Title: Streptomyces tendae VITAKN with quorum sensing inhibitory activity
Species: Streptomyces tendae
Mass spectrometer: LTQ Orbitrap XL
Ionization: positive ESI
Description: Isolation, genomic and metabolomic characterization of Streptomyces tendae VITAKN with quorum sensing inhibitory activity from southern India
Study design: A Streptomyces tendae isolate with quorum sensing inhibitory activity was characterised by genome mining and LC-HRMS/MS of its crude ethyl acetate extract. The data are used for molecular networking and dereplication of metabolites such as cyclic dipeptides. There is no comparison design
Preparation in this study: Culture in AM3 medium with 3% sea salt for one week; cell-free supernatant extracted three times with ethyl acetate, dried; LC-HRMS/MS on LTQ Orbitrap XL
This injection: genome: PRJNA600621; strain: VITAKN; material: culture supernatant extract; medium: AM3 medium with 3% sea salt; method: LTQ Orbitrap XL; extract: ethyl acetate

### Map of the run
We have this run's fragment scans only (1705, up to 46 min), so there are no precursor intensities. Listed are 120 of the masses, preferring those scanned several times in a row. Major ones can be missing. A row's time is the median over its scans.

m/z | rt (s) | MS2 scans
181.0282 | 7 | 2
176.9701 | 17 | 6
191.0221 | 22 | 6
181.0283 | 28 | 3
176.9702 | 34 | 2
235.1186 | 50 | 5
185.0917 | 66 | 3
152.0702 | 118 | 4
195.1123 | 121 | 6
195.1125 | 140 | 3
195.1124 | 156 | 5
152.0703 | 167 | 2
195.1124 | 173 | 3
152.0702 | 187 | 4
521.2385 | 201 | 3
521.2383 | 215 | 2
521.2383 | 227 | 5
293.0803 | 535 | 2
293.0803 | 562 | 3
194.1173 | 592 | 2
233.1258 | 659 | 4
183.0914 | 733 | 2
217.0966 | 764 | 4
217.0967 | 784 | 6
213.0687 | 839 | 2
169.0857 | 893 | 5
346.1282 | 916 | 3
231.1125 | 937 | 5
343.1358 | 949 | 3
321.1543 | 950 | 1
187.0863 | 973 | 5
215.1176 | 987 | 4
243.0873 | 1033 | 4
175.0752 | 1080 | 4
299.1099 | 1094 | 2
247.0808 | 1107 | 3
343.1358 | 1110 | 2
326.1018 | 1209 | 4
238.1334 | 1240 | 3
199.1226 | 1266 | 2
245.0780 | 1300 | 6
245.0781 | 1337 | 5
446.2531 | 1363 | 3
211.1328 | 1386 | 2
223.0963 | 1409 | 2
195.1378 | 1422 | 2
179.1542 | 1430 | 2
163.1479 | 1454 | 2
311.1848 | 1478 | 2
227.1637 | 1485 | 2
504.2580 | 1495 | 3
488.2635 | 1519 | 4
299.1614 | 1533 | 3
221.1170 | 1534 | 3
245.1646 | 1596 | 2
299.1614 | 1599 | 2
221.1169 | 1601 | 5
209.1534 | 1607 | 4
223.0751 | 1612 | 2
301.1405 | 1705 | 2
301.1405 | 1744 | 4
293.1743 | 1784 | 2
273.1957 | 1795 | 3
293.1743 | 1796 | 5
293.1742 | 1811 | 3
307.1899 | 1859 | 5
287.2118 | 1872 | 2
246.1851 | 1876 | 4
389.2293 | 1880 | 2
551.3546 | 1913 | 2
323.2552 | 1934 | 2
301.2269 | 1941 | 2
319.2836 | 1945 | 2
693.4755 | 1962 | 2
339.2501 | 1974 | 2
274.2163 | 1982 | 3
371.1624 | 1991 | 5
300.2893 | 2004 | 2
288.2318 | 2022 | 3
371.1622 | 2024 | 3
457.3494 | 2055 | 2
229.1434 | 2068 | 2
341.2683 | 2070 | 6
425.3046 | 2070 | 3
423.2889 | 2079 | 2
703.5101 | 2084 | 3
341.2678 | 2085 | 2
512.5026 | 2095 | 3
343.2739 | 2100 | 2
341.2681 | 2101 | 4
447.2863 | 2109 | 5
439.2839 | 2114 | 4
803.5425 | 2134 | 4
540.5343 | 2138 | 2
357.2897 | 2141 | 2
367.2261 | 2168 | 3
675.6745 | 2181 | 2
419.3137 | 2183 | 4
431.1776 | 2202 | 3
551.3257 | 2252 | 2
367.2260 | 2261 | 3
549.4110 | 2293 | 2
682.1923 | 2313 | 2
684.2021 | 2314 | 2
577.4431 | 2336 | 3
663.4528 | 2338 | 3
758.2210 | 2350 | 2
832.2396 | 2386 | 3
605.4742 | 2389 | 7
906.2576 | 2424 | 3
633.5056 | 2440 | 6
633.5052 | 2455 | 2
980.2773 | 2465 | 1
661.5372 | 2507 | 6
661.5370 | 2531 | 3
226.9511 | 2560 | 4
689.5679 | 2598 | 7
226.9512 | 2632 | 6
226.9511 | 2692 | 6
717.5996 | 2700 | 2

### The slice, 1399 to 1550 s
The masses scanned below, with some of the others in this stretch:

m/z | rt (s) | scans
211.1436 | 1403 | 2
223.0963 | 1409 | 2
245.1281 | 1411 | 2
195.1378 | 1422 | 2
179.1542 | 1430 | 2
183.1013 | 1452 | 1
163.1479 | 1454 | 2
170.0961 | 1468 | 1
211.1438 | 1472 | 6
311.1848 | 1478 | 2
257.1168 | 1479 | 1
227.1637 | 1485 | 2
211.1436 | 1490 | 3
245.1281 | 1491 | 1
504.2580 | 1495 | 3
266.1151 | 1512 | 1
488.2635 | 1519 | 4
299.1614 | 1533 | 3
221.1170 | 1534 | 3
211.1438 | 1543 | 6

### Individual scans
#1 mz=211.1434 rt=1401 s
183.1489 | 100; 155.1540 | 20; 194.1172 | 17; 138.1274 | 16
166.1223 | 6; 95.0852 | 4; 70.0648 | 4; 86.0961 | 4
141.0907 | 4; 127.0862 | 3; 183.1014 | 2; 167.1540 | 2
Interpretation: Ion C11H19N2O2+, likely [M+H]+ of C11H18N2O2; structure open. (p = 0.86). Likely class: Carboxylic acids and derivatives.
Assigned peaks: m/z 70.0648 C4H8N+ | m/z 95.0852 C7H11+ | m/z 138.1274 C9H16N+ | m/z 155.1540 C9H19N2+ | m/z 166.1223 C10H16NO+ | m/z 183.1489 C10H19N2O+ | m/z 194.1172 C11H16NO2+

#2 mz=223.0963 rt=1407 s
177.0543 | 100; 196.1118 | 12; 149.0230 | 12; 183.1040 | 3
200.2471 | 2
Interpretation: C12H14O4, seen as [M+H]+; assigned to Diethyl phthalate, CCOC(=O)c1ccccc1C(=O)OCC. (p = 0.92).
Candidates for C12H14O4 [M+H]+, with the chance of each: Diethyl phthalate, CCOC(=O)c1ccccc1C(=O)OCC 92% | not listed 8%
Assigned peaks: m/z 149.0230 C8H5O3+ | m/z 177.0543 C10H9O3+

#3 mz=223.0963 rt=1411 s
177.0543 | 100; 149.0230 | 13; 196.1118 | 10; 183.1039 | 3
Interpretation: C12H14O4, seen as [M+H]+; assigned to Diethyl phthalate, CCOC(=O)c1ccccc1C(=O)OCC. (p = 0.92).
Candidates for C12H14O4 [M+H]+, with the chance of each: Diethyl phthalate, CCOC(=O)c1ccccc1C(=O)OCC 92% | not listed 8%
Assigned peaks: m/z 149.0230 C8H5O3+ | m/z 177.0543 C10H9O3+

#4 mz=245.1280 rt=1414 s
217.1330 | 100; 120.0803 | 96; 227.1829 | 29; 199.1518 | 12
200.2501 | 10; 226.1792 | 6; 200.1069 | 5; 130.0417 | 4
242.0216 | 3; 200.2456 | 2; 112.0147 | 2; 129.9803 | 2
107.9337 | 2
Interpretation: Tentatively cyclo(L-Phe-D-Pro), O=C1NC(Cc2ccccc2)C(=O)N2CCCC12 or a related isomer (C14H16N2O2, [M+H]+). (p = 0.63). Likely class: Carboxylic acids and derivatives.
Candidates for C14H16N2O2 [M+H]+, with the chance of each: cyclo(L-Phe-D-Pro), O=C1NC(Cc2ccccc2)C(=O)N2CCCC12 46% | not listed 54%
Assigned peaks: m/z 120.0803 C8H10N+ | m/z 200.1069 C13H14NO+ | m/z 217.1330 C13H17N2O+

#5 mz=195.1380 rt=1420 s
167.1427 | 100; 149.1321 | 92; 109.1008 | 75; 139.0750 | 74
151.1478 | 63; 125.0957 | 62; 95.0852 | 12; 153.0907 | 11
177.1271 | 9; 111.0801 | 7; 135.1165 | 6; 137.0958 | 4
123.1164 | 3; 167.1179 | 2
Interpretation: Ion formula C12H19O2+; adduct and structure open. (p = 1.00).
Candidates for C12H18O2 [M+H]+, with the chance of each: 4-ethylidene-1,8,8-trimethyl-2-oxabicyclo[3.2.1]octan-3-one, CC=C1C(=O)OC2(C)CCC1C2(C)C 15% | not listed 85%
Assigned peaks: m/z 95.0852 C7H11+ | m/z 109.1008 C8H13+ | m/z 111.0801 C7H11O+ | m/z 125.0957 C8H13O+ | m/z 135.1165 C10H15+ | m/z 137.0958 C9H13O+ | m/z 139.0750 C8H11O2+ | m/z 149.1321 C11H17+ | m/z 151.1478 C11H19+ | m/z 153.0907 C9H13O2+ | m/z 167.1427 C11H19O+ | m/z 177.1271 C12H17O+

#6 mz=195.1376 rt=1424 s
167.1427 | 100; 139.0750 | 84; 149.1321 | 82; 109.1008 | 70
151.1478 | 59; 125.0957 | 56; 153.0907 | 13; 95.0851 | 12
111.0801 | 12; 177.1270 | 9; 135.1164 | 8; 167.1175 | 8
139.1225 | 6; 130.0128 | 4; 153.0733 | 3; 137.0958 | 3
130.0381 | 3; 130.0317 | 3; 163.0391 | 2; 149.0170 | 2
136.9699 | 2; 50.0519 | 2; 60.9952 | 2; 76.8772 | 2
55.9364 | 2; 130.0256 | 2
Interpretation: Ion formula C12H19O2+; adduct and structure open. (p = 1.00).
Candidates for C12H18O2 [M+H]+, with the chance of each: 4-ethylidene-1,8,8-trimethyl-2-oxabicyclo[3.2.1]octan-3-one, CC=C1C(=O)OC2(C)CCC1C2(C)C 15% | not listed 85%
Assigned peaks: m/z 95.0851 C7H11+ | m/z 109.1008 C8H13+ | m/z 111.0801 C7H11O+ | m/z 125.0957 C8H13O+ | m/z 135.1164 C10H15+ | m/z 139.0750 C8H11O2+ | m/z 149.1321 C11H17+ | m/z 151.1478 C11H19+ | m/z 153.0907 C9H13O2+ | m/z 167.1427 C11H19O+ | m/z 177.1270 C12H17O+

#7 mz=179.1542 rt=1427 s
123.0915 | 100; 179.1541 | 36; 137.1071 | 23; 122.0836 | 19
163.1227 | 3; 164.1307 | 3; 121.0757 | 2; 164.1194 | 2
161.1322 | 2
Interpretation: Ion C11H19N2+, likely [M+H]+ of C11H18N2; structure open. (p = 0.91). Likely class: Diazines.
Candidates for C11H18N2 [M+H]+, with the chance of each: Cc1cnc(C)c(CCC(C)C)n1 10% | 2,5-Dimethyl-3-(2-methylbutyl)pyrazine, CCC(C)Cc1nc(C)cnc1C 5% | not listed 85%
Assigned peaks: m/z 122.0836 C7H10N2+• | m/z 123.0915 C7H11N2+ | m/z 137.1071 C8H13N2+ | m/z 179.1541 C11H19N2+ precursor

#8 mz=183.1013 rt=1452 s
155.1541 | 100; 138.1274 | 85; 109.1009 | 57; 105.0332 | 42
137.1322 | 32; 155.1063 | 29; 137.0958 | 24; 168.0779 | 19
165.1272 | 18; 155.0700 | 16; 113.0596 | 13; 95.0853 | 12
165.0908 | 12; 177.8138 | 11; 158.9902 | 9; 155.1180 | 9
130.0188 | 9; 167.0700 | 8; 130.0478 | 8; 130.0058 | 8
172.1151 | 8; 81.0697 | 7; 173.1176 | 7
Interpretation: Ion formula C10H15O3+; adduct and structure open. Much of the strong signal is not assigned to this ion.

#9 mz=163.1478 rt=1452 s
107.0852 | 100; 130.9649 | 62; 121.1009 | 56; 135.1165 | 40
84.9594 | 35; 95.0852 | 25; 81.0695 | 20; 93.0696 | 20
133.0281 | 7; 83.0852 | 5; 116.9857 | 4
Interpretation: Ion formula C12H19+; adduct and structure open. (p = 0.91).
Assigned peaks: m/z 81.0695 C6H9+ | m/z 83.0852 C6H11+ | m/z 93.0696 C7H9+ | m/z 95.0852 C7H11+ | m/z 107.0852 C8H11+ | m/z 121.1009 C9H13+ | m/z 135.1165 C10H15+

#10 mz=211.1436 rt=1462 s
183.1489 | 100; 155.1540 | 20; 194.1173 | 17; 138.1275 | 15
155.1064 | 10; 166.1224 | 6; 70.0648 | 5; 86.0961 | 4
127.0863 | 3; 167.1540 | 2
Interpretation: Ion C11H19N2O2+, likely [M+H]+ of C11H18N2O2; structure open. (p = 0.86). Likely class: Carboxylic acids and derivatives.
Assigned peaks: m/z 70.0648 C4H8N+ | m/z 86.0961 C5H12N+ | m/z 138.1275 C9H16N+ | m/z 155.1064 C9H15O2+ | m/z 155.1540 C9H19N2+ | m/z 166.1224 C10H16NO+ | m/z 183.1489 C10H19N2O+ | m/z 194.1173 C11H16NO2+

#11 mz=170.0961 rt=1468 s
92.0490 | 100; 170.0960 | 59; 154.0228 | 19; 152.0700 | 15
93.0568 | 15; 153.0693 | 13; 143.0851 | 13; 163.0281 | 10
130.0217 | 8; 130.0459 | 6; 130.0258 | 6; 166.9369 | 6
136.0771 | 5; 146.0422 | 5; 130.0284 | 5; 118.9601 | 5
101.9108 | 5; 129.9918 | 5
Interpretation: Ion formula C12H12N+; adduct and structure open. (p = 0.98). Likely class: Benzene and substituted derivatives.
Assigned peaks: m/z 92.0490 C6H6N+ | m/z 93.0568 C6H7N+• | m/z 143.0851 C11H11+ | m/z 153.0693 C12H9+ | m/z 170.0960 C12H12N+ precursor

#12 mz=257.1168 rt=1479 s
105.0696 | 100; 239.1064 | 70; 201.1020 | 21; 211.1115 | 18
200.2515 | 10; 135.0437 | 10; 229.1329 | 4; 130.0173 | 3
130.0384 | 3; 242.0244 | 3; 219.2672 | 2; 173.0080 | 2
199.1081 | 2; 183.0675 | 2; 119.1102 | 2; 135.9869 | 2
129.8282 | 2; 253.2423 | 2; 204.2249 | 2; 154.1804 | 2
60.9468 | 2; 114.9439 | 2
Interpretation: Ion C16H17O3+, likely [M+H]+ of C16H16O3; structure open. (p = 0.82).
Assigned peaks: m/z 105.0696 C8H9+ | m/z 135.0437 C8H7O2+ | m/z 211.1115 C15H15O+ | m/z 239.1064 C16H15O2+

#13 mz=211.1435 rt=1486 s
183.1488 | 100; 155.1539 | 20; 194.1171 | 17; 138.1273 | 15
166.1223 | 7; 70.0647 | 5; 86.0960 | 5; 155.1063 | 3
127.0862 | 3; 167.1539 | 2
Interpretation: Ion C11H19N2O2+, likely [M+H]+ of C11H18N2O2; structure open. (p = 0.86). Likely class: Carboxylic acids and derivatives.
Assigned peaks: m/z 70.0647 C4H8N+ | m/z 86.0960 C5H12N+ | m/z 138.1273 C9H16N+ | m/z 155.1539 C9H19N2+ | m/z 166.1223 C10H16NO+ | m/z 183.1488 C10H19N2O+ | m/z 194.1171 C11H16NO2+

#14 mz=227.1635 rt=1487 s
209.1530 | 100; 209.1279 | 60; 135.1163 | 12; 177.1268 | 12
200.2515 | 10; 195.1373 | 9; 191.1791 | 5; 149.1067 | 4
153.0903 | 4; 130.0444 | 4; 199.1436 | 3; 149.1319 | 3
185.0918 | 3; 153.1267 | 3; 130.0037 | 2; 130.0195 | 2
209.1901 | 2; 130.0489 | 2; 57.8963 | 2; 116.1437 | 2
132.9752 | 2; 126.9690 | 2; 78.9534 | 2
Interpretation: Ion formula probably C13H23O3+. (p = 0.80).
Candidates for C13H22O3 [M+H]+, with the chance of each: CC12CCC(O)C(C)(C)C13CCC(C2)OO3 17% | not listed 83%
Assigned peaks: m/z 135.1163 C10H15+ | m/z 153.0903 C9H13O2+ | m/z 177.1268 C12H17O+ | m/z 195.1373 C12H19O2+ | m/z 209.1530 C13H21O2+

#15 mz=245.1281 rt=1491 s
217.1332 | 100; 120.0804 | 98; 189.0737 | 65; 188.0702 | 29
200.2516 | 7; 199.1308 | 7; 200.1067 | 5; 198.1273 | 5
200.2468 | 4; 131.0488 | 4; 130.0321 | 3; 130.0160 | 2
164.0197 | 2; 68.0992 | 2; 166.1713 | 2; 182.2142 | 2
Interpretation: Tentatively cyclo(L-Phe-D-Pro), O=C1NC(Cc2ccccc2)C(=O)N2CCCC12 or a related isomer (C14H16N2O2, [M+H]+). (p = 0.62). Likely class: Carboxylic acids and derivatives.
Candidates for C14H16N2O2 [M+H]+, with the chance of each: cyclo(L-Phe-D-Pro), O=C1NC(Cc2ccccc2)C(=O)N2CCCC12 45% | not listed 55%
Assigned peaks: m/z 120.0804 C8H10N+ | m/z 131.0488 C9H7O+ | m/z 188.0702 C11H10NO2+ | m/z 200.1067 C13H14NO+ | m/z 217.1332 C13H17N2O+

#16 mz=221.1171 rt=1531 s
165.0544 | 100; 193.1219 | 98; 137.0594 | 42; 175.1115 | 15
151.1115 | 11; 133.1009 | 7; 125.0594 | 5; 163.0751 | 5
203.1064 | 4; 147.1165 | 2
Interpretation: Ion C13H17O3+, likely [M+H]+ of C13H16O3; structure open. (p = 0.95).
Candidates for C13H16O3 [M+H]+, with the chance of each: 8-methoxy-2,2-dimethyl-3,4-dihydrochromene-6-carbaldehyde, COc1cc(C=O)cc2c1OC(C)(C)CC2 20% | 7-methoxy-2,2-dimethyl-3,4-dihydrochromene-6-carbaldehyde, COc1cc2c(cc1C=O)CCC(C)(C)O2 4% | 2-hydroxy-4-methoxy-5-(2-methylbut-3-en-2-yl)benzaldehyde, C=CC(C)(C)c1cc(C=O)c(O)cc1OC 3% | not listed 73%
Assigned peaks: m/z 125.0594 C7H9O2+ | m/z 133.1009 C10H13+ | m/z 137.0594 C8H9O2+ | m/z 151.1115 C10H15O+ | m/z 163.0751 C10H11O2+ | m/z 165.0544 C9H9O3+ | m/z 175.1115 C12H15O+ | m/z 193.1219 C12H17O2+ | m/z 203.1064 C13H15O2+

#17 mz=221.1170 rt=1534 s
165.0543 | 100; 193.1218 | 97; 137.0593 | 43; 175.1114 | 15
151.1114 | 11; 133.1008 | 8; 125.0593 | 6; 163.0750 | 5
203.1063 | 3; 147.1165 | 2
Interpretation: Ion C13H17O3+, likely [M+H]+ of C13H16O3; structure open. (p = 0.95).
Candidates for C13H16O3 [M+H]+, with the chance of each: 8-methoxy-2,2-dimethyl-3,4-dihydrochromene-6-carbaldehyde, COc1cc(C=O)cc2c1OC(C)(C)CC2 20% | 7-methoxy-2,2-dimethyl-3,4-dihydrochromene-6-carbaldehyde, COc1cc2c(cc1C=O)CCC(C)(C)O2 4% | 2-hydroxy-4-methoxy-5-(2-methylbut-3-en-2-yl)benzaldehyde, C=CC(C)(C)c1cc(C=O)c(O)cc1OC 3% | not listed 73%
Assigned peaks: m/z 125.0593 C7H9O2+ | m/z 133.1008 C10H13+ | m/z 137.0593 C8H9O2+ | m/z 151.1114 C10H15O+ | m/z 163.0750 C10H11O2+ | m/z 165.0543 C9H9O3+ | m/z 175.1114 C12H15O+ | m/z 193.1218 C12H17O2+

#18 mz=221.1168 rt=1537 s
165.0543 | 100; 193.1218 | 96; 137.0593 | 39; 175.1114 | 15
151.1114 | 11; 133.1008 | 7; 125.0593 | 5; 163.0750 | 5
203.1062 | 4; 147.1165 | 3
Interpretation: Ion C13H17O3+, likely [M+H]+ of C13H16O3; structure open. (p = 0.95).
Candidates for C13H16O3 [M+H]+, with the chance of each: 8-methoxy-2,2-dimethyl-3,4-dihydrochromene-6-carbaldehyde, COc1cc(C=O)cc2c1OC(C)(C)CC2 20% | 7-methoxy-2,2-dimethyl-3,4-dihydrochromene-6-carbaldehyde, COc1cc2c(cc1C=O)CCC(C)(C)O2 4% | 2-hydroxy-4-methoxy-5-(2-methylbut-3-en-2-yl)benzaldehyde, C=CC(C)(C)c1cc(C=O)c(O)cc1OC 3% | not listed 73%
Assigned peaks: m/z 125.0593 C7H9O2+ | m/z 133.1008 C10H13+ | m/z 137.0593 C8H9O2+ | m/z 151.1114 C10H15O+ | m/z 163.0750 C10H11O2+ | m/z 165.0543 C9H9O3+ | m/z 175.1114 C12H15O+ | m/z 193.1218 C12H17O2+ | m/z 203.1062 C13H15O2+

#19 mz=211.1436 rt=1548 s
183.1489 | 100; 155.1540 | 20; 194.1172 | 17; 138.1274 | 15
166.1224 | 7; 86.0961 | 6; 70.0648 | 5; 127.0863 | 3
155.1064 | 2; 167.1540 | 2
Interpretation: Ion C11H19N2O2+, likely [M+H]+ of C11H18N2O2; structure open. (p = 0.86). Likely class: Carboxylic acids and derivatives.
Assigned peaks: m/z 70.0648 C4H8N+ | m/z 86.0961 C5H12N+ | m/z 138.1274 C9H16N+ | m/z 155.1540 C9H19N2+ | m/z 166.1224 C10H16NO+ | m/z 183.1489 C10H19N2O+ | m/z 194.1172 C11H16NO2+

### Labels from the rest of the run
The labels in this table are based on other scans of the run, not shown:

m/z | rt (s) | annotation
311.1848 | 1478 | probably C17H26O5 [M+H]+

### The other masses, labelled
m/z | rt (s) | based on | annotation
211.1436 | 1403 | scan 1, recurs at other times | probably C11H18N2O2 [M+H]+ (perhaps background, or a peak's tail)
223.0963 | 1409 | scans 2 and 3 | Diethyl phthalate, C12H14O4 [M+H]+, usually a lab contaminant
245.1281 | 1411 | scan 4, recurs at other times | tentatively cyclo(L-Phe-D-Pro) or an isomer, C14H16N2O2 [M+H]+ (perhaps background, or a peak's tail)
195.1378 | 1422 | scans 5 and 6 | C12H19O2+
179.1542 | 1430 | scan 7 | probably C11H18N2 [M+H]+
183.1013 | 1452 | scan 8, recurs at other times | probably C10H15O3+ (the spectrum may be mixed) (perhaps background, or a peak's tail)
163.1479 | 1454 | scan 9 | C12H19+
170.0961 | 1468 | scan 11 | C12H12N+
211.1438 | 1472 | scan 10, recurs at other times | probably C11H18N2O2 [M+H]+ (perhaps background, or a peak's tail)
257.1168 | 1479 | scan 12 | probably C16H16O3 [M+H]+
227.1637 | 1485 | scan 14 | tentatively C13H23O3+
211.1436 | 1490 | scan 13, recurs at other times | probably C11H18N2O2 [M+H]+ (perhaps background, or a peak's tail)
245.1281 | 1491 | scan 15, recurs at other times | tentatively cyclo(L-Phe-D-Pro) or an isomer, C14H16N2O2 [M+H]+ (perhaps background, or a peak's tail)
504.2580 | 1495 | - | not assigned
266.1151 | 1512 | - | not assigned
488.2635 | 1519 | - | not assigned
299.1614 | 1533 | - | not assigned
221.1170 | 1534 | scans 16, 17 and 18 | probably C13H16O3 [M+H]+
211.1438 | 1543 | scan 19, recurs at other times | probably C11H18N2O2 [M+H]+ (perhaps background, or a peak's tail)